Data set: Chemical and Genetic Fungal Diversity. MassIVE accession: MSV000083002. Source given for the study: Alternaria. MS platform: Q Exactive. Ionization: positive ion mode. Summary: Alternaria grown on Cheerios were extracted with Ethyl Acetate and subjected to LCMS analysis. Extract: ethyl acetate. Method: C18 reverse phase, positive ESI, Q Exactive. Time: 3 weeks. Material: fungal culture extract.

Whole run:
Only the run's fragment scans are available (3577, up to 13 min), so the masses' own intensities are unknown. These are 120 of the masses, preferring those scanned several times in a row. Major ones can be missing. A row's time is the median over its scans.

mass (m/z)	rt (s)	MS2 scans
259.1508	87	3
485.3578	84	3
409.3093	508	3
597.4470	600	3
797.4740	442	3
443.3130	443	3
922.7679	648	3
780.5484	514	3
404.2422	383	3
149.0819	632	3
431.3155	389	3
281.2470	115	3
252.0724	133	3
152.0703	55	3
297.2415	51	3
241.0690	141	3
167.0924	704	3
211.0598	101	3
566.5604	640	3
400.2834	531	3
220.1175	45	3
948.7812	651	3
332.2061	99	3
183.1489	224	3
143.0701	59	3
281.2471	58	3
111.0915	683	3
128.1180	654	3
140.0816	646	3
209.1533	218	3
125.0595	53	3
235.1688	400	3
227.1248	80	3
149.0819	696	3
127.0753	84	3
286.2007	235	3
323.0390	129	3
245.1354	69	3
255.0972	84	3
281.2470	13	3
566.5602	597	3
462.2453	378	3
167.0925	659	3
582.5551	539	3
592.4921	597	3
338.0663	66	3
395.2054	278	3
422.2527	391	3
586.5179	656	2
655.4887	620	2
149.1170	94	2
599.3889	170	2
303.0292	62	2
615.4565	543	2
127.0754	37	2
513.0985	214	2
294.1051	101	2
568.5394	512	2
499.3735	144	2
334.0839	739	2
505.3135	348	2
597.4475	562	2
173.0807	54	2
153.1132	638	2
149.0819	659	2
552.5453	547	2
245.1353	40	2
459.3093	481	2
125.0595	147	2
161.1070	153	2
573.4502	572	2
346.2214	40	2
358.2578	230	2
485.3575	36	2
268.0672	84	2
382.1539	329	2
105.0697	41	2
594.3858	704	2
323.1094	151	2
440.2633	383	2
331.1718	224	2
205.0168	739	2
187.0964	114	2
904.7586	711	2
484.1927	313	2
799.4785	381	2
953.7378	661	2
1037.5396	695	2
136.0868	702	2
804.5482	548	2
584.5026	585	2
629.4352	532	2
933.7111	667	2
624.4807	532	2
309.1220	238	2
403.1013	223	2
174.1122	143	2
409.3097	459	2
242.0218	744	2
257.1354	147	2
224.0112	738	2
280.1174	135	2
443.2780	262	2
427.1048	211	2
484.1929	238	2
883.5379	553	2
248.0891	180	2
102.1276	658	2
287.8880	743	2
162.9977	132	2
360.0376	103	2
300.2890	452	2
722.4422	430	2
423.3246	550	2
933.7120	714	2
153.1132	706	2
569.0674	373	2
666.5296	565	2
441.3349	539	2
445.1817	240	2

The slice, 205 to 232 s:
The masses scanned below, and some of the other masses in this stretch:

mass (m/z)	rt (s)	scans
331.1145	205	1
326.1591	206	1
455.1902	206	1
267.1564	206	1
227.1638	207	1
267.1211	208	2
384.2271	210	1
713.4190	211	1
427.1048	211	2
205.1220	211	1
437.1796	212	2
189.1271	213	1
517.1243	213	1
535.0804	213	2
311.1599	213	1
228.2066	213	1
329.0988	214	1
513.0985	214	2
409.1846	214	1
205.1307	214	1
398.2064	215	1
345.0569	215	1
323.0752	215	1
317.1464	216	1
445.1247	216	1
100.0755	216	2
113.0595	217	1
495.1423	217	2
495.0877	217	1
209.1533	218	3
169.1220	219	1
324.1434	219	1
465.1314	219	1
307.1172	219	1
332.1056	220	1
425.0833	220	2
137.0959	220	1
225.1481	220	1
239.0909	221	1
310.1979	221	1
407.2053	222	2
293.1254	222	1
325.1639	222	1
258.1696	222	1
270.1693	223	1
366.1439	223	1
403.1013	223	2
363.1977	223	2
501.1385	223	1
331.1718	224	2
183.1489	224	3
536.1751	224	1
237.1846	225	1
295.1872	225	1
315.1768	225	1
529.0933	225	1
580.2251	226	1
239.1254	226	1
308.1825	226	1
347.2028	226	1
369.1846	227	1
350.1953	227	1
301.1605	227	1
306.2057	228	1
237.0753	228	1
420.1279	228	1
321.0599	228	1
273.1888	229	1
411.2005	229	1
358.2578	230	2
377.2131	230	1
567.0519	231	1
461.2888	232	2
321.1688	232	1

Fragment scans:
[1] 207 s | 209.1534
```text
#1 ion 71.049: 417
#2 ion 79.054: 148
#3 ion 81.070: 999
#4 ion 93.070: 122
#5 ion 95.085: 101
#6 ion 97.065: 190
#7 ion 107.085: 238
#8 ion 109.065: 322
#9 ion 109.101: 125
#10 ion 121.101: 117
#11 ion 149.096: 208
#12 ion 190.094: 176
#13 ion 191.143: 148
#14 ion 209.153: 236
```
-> Assigned product ions: 149.096 C10H13O+, 109.065 C7H9O+, 107.085 C8H11+, 97.065 C6H9O+, 81.070 C6H9+, 71.049 C4H7O+. The ion is C13H21O2+.

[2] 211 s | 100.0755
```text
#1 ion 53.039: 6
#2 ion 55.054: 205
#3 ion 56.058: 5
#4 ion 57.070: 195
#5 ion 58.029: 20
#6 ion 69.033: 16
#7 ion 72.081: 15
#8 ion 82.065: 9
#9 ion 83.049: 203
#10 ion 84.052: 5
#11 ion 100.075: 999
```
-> Fragment formulas: 83.049 C5H7O+, 55.054 C4H7+. The ion is C5H10NO+.

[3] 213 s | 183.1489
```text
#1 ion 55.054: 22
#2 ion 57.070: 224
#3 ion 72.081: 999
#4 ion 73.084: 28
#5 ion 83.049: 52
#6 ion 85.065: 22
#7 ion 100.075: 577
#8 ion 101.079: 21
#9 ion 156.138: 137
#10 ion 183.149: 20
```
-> Fragment formulas: 156.138 C9H18NO+, 100.075 C5H10NO+, 83.049 C5H7O+, 72.081 C4H10N+, 57.070 C4H9+. The ion is C10H19N2O+.

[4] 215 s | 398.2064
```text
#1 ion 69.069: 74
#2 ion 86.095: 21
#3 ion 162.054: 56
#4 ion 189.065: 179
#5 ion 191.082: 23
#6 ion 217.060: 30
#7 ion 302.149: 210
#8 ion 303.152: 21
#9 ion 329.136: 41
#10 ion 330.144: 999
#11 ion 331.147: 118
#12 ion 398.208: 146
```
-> Mass differences fit C5H8 to 330.144. Fragments: 330.144 C17H20N3O4+, 302.149 C16H20N3O3+, 189.065 C10H9N2O2+, 162.054 C9H8NO2+. C22H28N3O4+; most likely C22H27N3O4 as [M+H]+. No structure assigned.

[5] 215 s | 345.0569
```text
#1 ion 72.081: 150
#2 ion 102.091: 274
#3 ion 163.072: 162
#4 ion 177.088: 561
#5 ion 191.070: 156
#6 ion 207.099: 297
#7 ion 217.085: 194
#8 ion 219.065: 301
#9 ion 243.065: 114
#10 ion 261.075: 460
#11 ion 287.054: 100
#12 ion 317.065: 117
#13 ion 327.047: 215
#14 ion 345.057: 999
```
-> Mass differences fit H2O to 327.047. Tentative composition C15H14NaO8+. This scan alone may not settle the call.
Structure candidates for C15H14O8 [M+Na]+, most likely first: 19% COc1cc(O)c(C(=O)O)c(C2=CC(=O)OC2(C)CC(=O)O)c1 | 9% Altenuic acid IV, COc1cc(O)c(C(=O)O)c(C(=CC(=O)O)C(C)=CC(=O)O)c1 | 72% other

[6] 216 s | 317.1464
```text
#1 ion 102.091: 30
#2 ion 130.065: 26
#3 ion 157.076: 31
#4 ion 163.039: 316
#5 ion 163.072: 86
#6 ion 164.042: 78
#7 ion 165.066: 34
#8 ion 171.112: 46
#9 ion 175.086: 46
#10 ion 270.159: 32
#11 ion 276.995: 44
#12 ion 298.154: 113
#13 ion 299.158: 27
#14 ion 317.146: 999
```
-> Assigned product ions: 163.072 C8H12NaO2+, 163.039 C9H7O3+. Tentative composition C15H22N2NaO4+.

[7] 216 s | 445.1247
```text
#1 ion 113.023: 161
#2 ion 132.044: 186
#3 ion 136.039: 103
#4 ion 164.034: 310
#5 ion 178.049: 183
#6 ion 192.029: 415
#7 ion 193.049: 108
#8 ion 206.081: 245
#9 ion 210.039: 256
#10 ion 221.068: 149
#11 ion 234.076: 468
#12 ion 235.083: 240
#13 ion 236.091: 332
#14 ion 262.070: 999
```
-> Small ions: 113.023 C5H5O3+. Candidate ion formulas, none certain: C21H21N2O9+ 0.19.

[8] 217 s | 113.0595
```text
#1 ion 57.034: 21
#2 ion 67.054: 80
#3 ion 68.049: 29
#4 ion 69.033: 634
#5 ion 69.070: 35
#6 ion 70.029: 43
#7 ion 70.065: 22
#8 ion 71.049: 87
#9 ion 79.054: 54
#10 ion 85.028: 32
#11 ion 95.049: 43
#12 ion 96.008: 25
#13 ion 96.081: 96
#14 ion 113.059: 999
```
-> Mass differences fit C2H2O to 71.049, CH2O2 to 67.054. Peaks explained: 95.049 C6H7O+, 71.049 C4H7O+, 69.033 C4H5O+, 67.054 C5H7+. [M+H-H2O]+ of C6H10O3; best candidate, uncertain: (Hydroxyethyl)methacrylate, C=C(C)C(=O)OCCO.
Structure candidates for C6H10O3 [M+H-H2O]+, most likely first: 66% (Hydroxyethyl)methacrylate, C=C(C)C(=O)OCCO | 34% other

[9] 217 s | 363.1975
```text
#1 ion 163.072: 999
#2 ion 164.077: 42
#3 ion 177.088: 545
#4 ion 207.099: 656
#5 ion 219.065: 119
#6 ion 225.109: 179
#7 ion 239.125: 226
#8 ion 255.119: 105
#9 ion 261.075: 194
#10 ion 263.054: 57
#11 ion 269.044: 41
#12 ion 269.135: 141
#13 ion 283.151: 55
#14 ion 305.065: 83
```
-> C13H27N6O6+; most likely C13H26N6O6 as [M+H]+. No structure assigned. This scan alone may not settle the call.
Structure candidates for C13H26N6O6 [M+H]+, most likely first: 18% COCN(CO)c1nc(N(CO)COC)nc(N(COC)COC)n1 | 11% COCN(COC)c1nc(N(CO)CO)nc(N(COC)COC)n1 | 71% other

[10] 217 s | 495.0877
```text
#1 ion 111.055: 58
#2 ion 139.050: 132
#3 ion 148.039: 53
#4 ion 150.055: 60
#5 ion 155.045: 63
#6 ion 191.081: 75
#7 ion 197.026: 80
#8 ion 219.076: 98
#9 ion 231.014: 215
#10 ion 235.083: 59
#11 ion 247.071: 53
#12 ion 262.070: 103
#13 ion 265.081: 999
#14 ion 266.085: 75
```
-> Reads as calcium adduct ion (CaC17H24N2O11Na+).

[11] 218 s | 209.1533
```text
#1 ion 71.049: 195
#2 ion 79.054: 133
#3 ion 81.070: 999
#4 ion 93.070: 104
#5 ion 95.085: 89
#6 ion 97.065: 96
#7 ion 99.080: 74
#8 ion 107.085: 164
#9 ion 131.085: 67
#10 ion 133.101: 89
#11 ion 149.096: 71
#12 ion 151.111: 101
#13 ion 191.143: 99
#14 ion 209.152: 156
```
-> Assigned product ions: 81.070 C6H9+, 71.049 C4H7O+. The ion is C13H21O2+.

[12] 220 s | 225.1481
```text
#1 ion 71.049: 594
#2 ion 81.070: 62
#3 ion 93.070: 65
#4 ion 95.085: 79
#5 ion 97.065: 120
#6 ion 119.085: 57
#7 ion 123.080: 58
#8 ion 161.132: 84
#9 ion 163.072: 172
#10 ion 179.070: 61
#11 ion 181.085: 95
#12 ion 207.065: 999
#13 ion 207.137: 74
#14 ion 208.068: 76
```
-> Assigned ions: 207.137 C13H19O2+, 181.085 C10H13O3+, 161.132 C12H17+, 97.065 C6H9O+, 95.085 C7H11+, 71.049 C4H7O+. The ion is C13H21O3+.

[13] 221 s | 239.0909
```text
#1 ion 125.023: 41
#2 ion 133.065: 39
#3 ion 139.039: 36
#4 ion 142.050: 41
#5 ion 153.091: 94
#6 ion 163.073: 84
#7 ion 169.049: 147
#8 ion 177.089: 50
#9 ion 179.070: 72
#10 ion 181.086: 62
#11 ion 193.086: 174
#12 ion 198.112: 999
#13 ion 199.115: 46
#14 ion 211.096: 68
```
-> Mass differences fit CH2O2 to 193.086. The ion is C12H15O5+. This scan alone may not settle the call. Much of the strong signal is not assigned to this ion.

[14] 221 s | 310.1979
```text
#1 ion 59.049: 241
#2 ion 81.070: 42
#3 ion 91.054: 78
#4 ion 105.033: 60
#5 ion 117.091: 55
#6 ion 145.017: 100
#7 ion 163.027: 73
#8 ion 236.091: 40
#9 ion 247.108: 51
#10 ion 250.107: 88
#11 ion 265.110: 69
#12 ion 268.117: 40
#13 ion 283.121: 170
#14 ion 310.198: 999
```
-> Small ions: 117.091 C6H13O2+, 91.054 C7H7+, 81.070 C6H9+, 59.049 C3H7O+. Often a marker: 91.054 (benzyl or tropylium); isomers are possible.

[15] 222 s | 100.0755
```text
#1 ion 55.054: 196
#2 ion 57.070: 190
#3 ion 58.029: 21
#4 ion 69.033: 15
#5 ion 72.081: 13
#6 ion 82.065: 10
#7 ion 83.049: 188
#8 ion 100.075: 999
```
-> Fragment formulas: 83.049 C5H7O+, 57.070 C4H9+, 55.054 C4H7+. The ion is C5H10NO+.

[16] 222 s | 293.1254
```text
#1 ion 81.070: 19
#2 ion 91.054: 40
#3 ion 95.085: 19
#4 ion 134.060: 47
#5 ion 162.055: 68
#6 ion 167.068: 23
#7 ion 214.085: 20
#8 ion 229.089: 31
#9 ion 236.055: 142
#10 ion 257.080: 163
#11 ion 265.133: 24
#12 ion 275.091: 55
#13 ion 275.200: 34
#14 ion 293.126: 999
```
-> Peaks explained: 214.085 C13H12NO2+, 162.055 C9H8NO2+, 134.060 C8H8NO+, 91.054 C7H7+. [M+Na]+ of C16H18N2O2; best candidate, uncertain: ciproxifan, O=C(c1ccc(OCCCc2cnc[nH]2)cc1)C1CC1.
Structure candidates for C16H18N2O2 [M+Na]+, most likely first: 58% ciproxifan, O=C(c1ccc(OCCCc2cnc[nH]2)cc1)C1CC1 | 6% Quinolactacin A, CCC(C)C1N=C(O)c2c1n(C)c1ccccc1c2=O | 36% other

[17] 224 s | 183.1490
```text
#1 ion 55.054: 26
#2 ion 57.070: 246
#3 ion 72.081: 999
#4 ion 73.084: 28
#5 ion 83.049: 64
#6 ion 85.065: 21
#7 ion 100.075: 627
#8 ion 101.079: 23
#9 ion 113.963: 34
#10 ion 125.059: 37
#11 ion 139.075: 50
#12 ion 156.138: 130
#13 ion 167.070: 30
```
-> Fragment formulas: 156.138 C9H18NO+, 100.075 C5H10NO+, 72.081 C4H10N+, 57.070 C4H9+. The ion is C10H19N2O+.

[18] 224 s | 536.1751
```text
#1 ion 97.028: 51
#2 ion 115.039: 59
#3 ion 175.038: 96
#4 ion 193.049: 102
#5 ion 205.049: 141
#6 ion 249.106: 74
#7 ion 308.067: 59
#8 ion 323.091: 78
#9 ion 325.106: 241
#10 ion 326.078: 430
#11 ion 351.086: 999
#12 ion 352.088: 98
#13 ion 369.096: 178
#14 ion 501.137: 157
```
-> Mass differences fit H2O + NH3 to 501.137. Peaks explained: 369.096 C20H17O7+, 325.106 C19H17O5+. C25H30NO12+; most likely C25H26O12 as [M+NH4]+. No structure assigned.

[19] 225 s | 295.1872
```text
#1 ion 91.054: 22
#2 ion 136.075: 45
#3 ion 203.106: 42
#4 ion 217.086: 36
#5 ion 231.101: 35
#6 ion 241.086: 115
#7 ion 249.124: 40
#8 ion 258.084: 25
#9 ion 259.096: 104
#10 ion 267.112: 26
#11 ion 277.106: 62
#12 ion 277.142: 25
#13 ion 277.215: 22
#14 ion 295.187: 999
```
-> Small ions: 91.054 C7H7+. Often a marker: 91.054 (benzyl or tropylium); isomers are possible.

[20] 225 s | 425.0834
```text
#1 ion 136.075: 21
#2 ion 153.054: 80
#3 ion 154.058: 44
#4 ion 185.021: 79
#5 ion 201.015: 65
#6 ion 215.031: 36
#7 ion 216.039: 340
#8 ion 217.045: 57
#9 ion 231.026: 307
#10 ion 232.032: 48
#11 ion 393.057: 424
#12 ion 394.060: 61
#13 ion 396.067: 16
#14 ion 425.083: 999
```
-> Peaks explained: 393.057 C19H14NaO8+, 231.026 C10H8NaO5+, 185.021 C9H6NaO3+, 153.054 C8H9O3+. C20H18NaO9+; most likely C20H18O9 as [M+Na]+. No structure assigned.

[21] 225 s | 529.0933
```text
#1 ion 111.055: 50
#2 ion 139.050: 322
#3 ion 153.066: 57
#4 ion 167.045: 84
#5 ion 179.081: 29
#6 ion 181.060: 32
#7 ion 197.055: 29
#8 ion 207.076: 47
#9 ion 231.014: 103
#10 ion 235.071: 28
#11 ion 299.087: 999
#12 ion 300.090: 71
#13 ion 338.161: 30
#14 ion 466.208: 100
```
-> Small ions: 153.066 C7H9N2O2+, 139.050 C6H7N2O2+, 111.055 C5H7N2O+. Candidate ion formulas, none certain: C21H25N2O10S2+ 0.12.

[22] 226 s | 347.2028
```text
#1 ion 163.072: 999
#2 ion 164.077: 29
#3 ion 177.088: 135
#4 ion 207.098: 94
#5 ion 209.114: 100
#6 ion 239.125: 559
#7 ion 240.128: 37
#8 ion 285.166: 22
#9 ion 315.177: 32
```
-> Fragments: 177.088 C7H9N6+, 163.072 C6H7N6+. [M+H]+ of C13H26N6O5; best candidate, uncertain: COCNc1nc(N(COC)COC)nc(N(COC)COC)n1. Likely class: Triazines.
Structure candidates for C13H26N6O5 [M+H]+, most likely first: 69% COCNc1nc(N(COC)COC)nc(N(COC)COC)n1 | 31% other

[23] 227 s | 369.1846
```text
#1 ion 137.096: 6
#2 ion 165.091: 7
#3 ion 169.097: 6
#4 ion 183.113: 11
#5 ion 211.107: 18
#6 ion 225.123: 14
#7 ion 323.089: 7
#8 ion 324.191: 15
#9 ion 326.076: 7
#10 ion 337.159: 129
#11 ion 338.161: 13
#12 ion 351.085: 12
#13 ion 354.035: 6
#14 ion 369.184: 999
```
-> Comes out with scan 22, and the two masses fit one molecule, C13H26N6O5, as [M+H]+ there and [M+Na]+ here. Mass differences fit CH4O to 337.159. [M+Na]+ of C13H26N6O5; best candidate, uncertain: COCNc1nc(N(COC)COC)nc(N(COC)COC)n1. Another ion of the same compound would help confirm this.

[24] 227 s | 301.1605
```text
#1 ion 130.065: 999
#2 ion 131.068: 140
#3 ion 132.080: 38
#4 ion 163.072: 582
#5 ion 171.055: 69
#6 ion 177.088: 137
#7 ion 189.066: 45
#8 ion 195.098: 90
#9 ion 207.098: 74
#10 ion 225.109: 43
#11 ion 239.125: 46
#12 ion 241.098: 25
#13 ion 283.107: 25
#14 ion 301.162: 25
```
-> C11H21N6O4+; most likely C11H20N6O4 as [M+H]+. No structure assigned. This scan alone may not settle the call.
Structure candidates, most likely first: 15% COCNc1nc(N(CO)COC)nc(N(CO)COC)n1 as [M+H-H2O]+ | 6% COCNc1nc(NC(C)=O)nc(N(COC)COC)n1 as [M+H]+ | 5% COCN(CO)c1nc(NCO)nc(N(COC)COC)n1 as [M+H-H2O]+ | 3% COCNc1nc(N(C)COC)nc(N(C=O)COC)n1 as [M+H]+ | 71% other

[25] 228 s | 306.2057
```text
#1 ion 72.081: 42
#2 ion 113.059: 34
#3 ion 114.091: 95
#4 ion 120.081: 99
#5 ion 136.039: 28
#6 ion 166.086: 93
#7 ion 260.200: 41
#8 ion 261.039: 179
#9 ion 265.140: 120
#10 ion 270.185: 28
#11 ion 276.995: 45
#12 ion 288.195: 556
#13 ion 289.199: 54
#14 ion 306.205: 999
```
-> Mass differences fit H2O to 288.195. Peaks explained: 288.195 C18H26NO2+, 120.081 C8H10N+, 114.091 C6H12NO+. C18H28NO3+; most likely C18H27NO3 as [M+H]+. No structure assigned.

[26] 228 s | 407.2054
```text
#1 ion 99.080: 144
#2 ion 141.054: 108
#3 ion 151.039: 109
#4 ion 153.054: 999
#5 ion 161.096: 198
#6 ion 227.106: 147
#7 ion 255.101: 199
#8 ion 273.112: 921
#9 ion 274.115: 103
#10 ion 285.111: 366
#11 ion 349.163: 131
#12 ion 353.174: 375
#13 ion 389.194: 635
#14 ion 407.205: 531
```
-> Assigned product ions: 389.194 C22H29O6+, 353.174 C22H25O4+, 273.112 C16H17O4+, 153.054 C8H9O3+. C22H31O7+; most likely C22H30O7 as [M+H]+. No structure assigned.

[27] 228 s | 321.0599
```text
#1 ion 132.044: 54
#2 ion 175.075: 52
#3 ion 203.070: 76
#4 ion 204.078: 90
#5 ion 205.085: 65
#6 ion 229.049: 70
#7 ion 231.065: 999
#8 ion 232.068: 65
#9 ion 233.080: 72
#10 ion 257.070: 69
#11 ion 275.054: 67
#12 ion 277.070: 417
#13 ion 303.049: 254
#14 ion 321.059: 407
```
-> Mass differences fit H2O to 303.049, CO2 to 277.070. [M+H]+ of C15H12O8; a weak lead is alternarian acid, COc1cc(O)c(C(=O)O)c(-c2c(C)cc(C(=O)O)oc2=O)c1 or something close to it.
Structure candidates for C15H12O8 [M+H]+, most likely first: 9% alternarian acid, COc1cc(O)c(C(=O)O)c(-c2c(C)cc(C(=O)O)oc2=O)c1 | 5% Alternatain B, COc1cc(O)c(C(=O)O)c(-c2cc(=O)oc(C(=O)O)c2C)c1 | 86% other

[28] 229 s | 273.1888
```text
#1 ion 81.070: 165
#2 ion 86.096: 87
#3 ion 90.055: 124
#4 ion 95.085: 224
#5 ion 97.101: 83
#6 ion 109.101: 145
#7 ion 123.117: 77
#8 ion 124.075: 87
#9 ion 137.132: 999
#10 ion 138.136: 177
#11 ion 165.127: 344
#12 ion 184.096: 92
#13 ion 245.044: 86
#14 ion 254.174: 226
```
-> Tentative composition C14H26NO4+. The selected precursor is its M+1 isotope peak.

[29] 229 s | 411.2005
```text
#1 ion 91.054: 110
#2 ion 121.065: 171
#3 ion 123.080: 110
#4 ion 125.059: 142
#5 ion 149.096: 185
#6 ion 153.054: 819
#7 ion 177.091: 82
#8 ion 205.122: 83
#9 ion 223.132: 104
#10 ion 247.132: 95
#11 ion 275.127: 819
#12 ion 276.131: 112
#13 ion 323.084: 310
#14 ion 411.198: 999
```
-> Fragments: 275.127 C16H19O4+, 153.054 C8H9O3+, 149.096 C10H13O+, 121.065 C8H9O+. C21H31O8+; most likely C21H30O8 as [M+H]+. No structure assigned.

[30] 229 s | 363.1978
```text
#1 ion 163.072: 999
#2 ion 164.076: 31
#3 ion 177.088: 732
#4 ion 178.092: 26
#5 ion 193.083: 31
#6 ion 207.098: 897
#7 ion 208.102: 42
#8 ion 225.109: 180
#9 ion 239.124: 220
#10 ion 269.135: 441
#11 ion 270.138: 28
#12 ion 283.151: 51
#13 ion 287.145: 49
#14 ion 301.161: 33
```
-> Fragment formulas: 177.088 C7H9N6+, 163.072 C6H7N6+. C13H27N6O6+; most likely C13H26N6O6 as [M+H]+. No structure assigned. Likely class: Organonitrogen compounds.
Structure candidates for C13H26N6O6 [M+H]+, most likely first: 46% COCN(CO)c1nc(N(CO)COC)nc(N(COC)COC)n1 | 23% COCN(COC)c1nc(N(CO)CO)nc(N(COC)COC)n1 | 31% other

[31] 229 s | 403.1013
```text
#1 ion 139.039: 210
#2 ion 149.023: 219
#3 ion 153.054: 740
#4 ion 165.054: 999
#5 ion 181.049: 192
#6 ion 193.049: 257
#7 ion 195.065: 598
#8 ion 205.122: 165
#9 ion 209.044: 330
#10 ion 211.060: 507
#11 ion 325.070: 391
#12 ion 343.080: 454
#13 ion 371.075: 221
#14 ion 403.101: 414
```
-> Comes out with scan 20, and the two masses fit one molecule, C20H18O9, as [M+Na]+ there and [M+H]+ here. That would make the ion C20H19O9+.

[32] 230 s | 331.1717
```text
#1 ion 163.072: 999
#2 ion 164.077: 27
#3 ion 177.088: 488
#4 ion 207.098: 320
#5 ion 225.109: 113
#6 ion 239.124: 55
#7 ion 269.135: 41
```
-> Assigned product ions: 225.109 C8H13N6O2+, 177.088 C7H9N6+, 163.072 C6H7N6+. Tentative composition C12H23N6O5+.
Structure candidates, most likely first: 8% COCN(COC)c1nc(NC=O)nc(N(COC)COC)n1 as [M+H]+ | 6% COCN(CO)c1nc(N(CO)COC)nc(N(CO)COC)n1 as [M+H-H2O]+ | 3% COCN(CO)c1nc(N(CO)CO)nc(N(COC)COC)n1 as [M+H-H2O]+ | 83% other

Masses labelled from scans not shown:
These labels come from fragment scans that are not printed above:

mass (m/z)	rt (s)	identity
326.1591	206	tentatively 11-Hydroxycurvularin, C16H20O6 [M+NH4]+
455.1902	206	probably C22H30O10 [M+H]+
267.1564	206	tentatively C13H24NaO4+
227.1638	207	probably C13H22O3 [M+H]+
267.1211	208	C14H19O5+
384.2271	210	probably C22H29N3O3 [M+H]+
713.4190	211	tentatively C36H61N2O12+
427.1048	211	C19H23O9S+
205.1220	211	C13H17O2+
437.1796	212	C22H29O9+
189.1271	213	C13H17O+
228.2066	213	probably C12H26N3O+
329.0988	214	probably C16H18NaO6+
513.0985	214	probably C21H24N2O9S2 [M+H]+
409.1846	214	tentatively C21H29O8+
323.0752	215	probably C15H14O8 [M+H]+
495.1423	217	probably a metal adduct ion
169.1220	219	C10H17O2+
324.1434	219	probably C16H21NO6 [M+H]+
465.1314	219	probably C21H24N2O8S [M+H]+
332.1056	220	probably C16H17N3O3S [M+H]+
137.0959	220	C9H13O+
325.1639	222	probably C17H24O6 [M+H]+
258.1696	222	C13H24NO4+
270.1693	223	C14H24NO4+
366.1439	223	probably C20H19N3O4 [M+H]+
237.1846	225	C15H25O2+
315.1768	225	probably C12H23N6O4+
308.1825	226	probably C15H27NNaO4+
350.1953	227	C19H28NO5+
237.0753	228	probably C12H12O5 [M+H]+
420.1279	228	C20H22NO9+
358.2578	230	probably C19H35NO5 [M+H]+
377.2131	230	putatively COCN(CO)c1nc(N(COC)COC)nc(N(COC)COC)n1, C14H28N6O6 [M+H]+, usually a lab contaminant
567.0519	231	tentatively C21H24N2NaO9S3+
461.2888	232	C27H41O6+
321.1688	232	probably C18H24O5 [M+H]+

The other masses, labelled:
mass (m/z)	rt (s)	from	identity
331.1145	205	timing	probably [M+Na]+ of the molecule that gives 326.1591 (tentatively 11-Hydroxycurvularin)
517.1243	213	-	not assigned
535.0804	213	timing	probably [M+Na]+ of the molecule that gives 513.0985 (C21H24N2O9S2)
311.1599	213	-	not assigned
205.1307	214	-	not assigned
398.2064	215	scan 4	probably C22H27N3O4 [M+H]+
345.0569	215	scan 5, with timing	probably [M+Na]+ of the molecule that gives 323.0752 (C15H14O8)
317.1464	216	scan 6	tentatively C15H22N2NaO4+
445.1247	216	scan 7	not assigned
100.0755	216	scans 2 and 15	C5H10NO+
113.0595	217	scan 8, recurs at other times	tentatively (Hydroxyethyl)methacrylate, C6H10O3 [M+H-H2O]+, usually a lab contaminant (perhaps background, or a peak's tail)
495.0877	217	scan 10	probably a calcium adduct ion
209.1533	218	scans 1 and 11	C13H21O2+
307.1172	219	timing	probably [M+H-NH3]+ of the molecule that gives 324.1434 (C16H21NO6)
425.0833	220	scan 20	probably C20H18O9 [M+Na]+
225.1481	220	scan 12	probably C13H21O3+
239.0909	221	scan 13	probably C12H15O5+ (the spectrum may be mixed)
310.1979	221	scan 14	not assigned
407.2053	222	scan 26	probably C22H30O7 [M+H]+
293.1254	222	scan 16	tentatively ciproxifan, C16H18N2O2 [M+Na]+
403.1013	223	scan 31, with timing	probably [M+H]+ of the molecule that gives 425.0833 (C20H18O9)
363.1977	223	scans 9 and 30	probably C13H26N6O6 [M+H]+
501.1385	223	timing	probably [M+H-H2O]+ of the molecule that gives 536.1751 (C25H26O12)
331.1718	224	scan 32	tentatively C12H23N6O5+
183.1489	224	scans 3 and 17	C10H19N2O+
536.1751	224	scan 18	probably C25H26O12 [M+NH4]+
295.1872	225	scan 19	not assigned
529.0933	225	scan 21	not assigned
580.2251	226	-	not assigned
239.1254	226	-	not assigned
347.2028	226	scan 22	tentatively COCNc1nc(N(COC)COC)nc(N(COC)COC)n1, C13H26N6O5 [M+H]+, usually a lab contaminant
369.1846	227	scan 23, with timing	probably [M+Na]+ of the molecule that gives 347.2028 (tentatively COCNc1nc(N(COC)COC)nc(N(COC)COC)n1), usually a lab contaminant
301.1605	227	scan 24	probably C11H20N6O4 [M+H]+
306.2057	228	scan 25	probably C18H27NO3 [M+H]+
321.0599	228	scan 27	tentatively alternarian acid or an isomer, C15H12O8 [M+H]+
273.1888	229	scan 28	perhaps an isotope peak of C14H26NO4+
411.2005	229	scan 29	probably C21H30O8 [M+H]+

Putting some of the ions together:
- At 206 s, 2 masses probably come from one molecule, tentatively 11-Hydroxycurvularin (C16H20O6): 326.1591 [M+NH4]+ and 331.1145 [M+Na]+.
- At 214 s, 2 masses probably come from one molecule, C21H24N2O9S2: 513.0985 [M+H]+ and 535.0804 [M+Na]+.
- At 215 s, 2 masses probably come from one molecule, C15H14O8: 323.0752 [M+H]+ and 345.0569 [M+Na]+.
- At 219 s, 2 masses probably come from one molecule, C16H21NO6: 324.1434 [M+H]+ and 307.1172 [M+H-NH3]+.
- At 220 s, 2 masses probably come from one molecule, C20H18O9: 425.0833 [M+Na]+ and 403.1013 [M+H]+.
- At 224 s, 2 masses probably come from one molecule, C25H26O12: 536.1751 [M+NH4]+ and 501.1385 [M+H-H2O]+.
- At 226 s, 2 masses probably come from one molecule, tentatively COCNc1nc(N(COC)COC)nc(N(COC)COC)n1 (C13H26N6O5), usually a lab contaminant: 347.2028 [M+H]+ and 369.1846 [M+Na]+.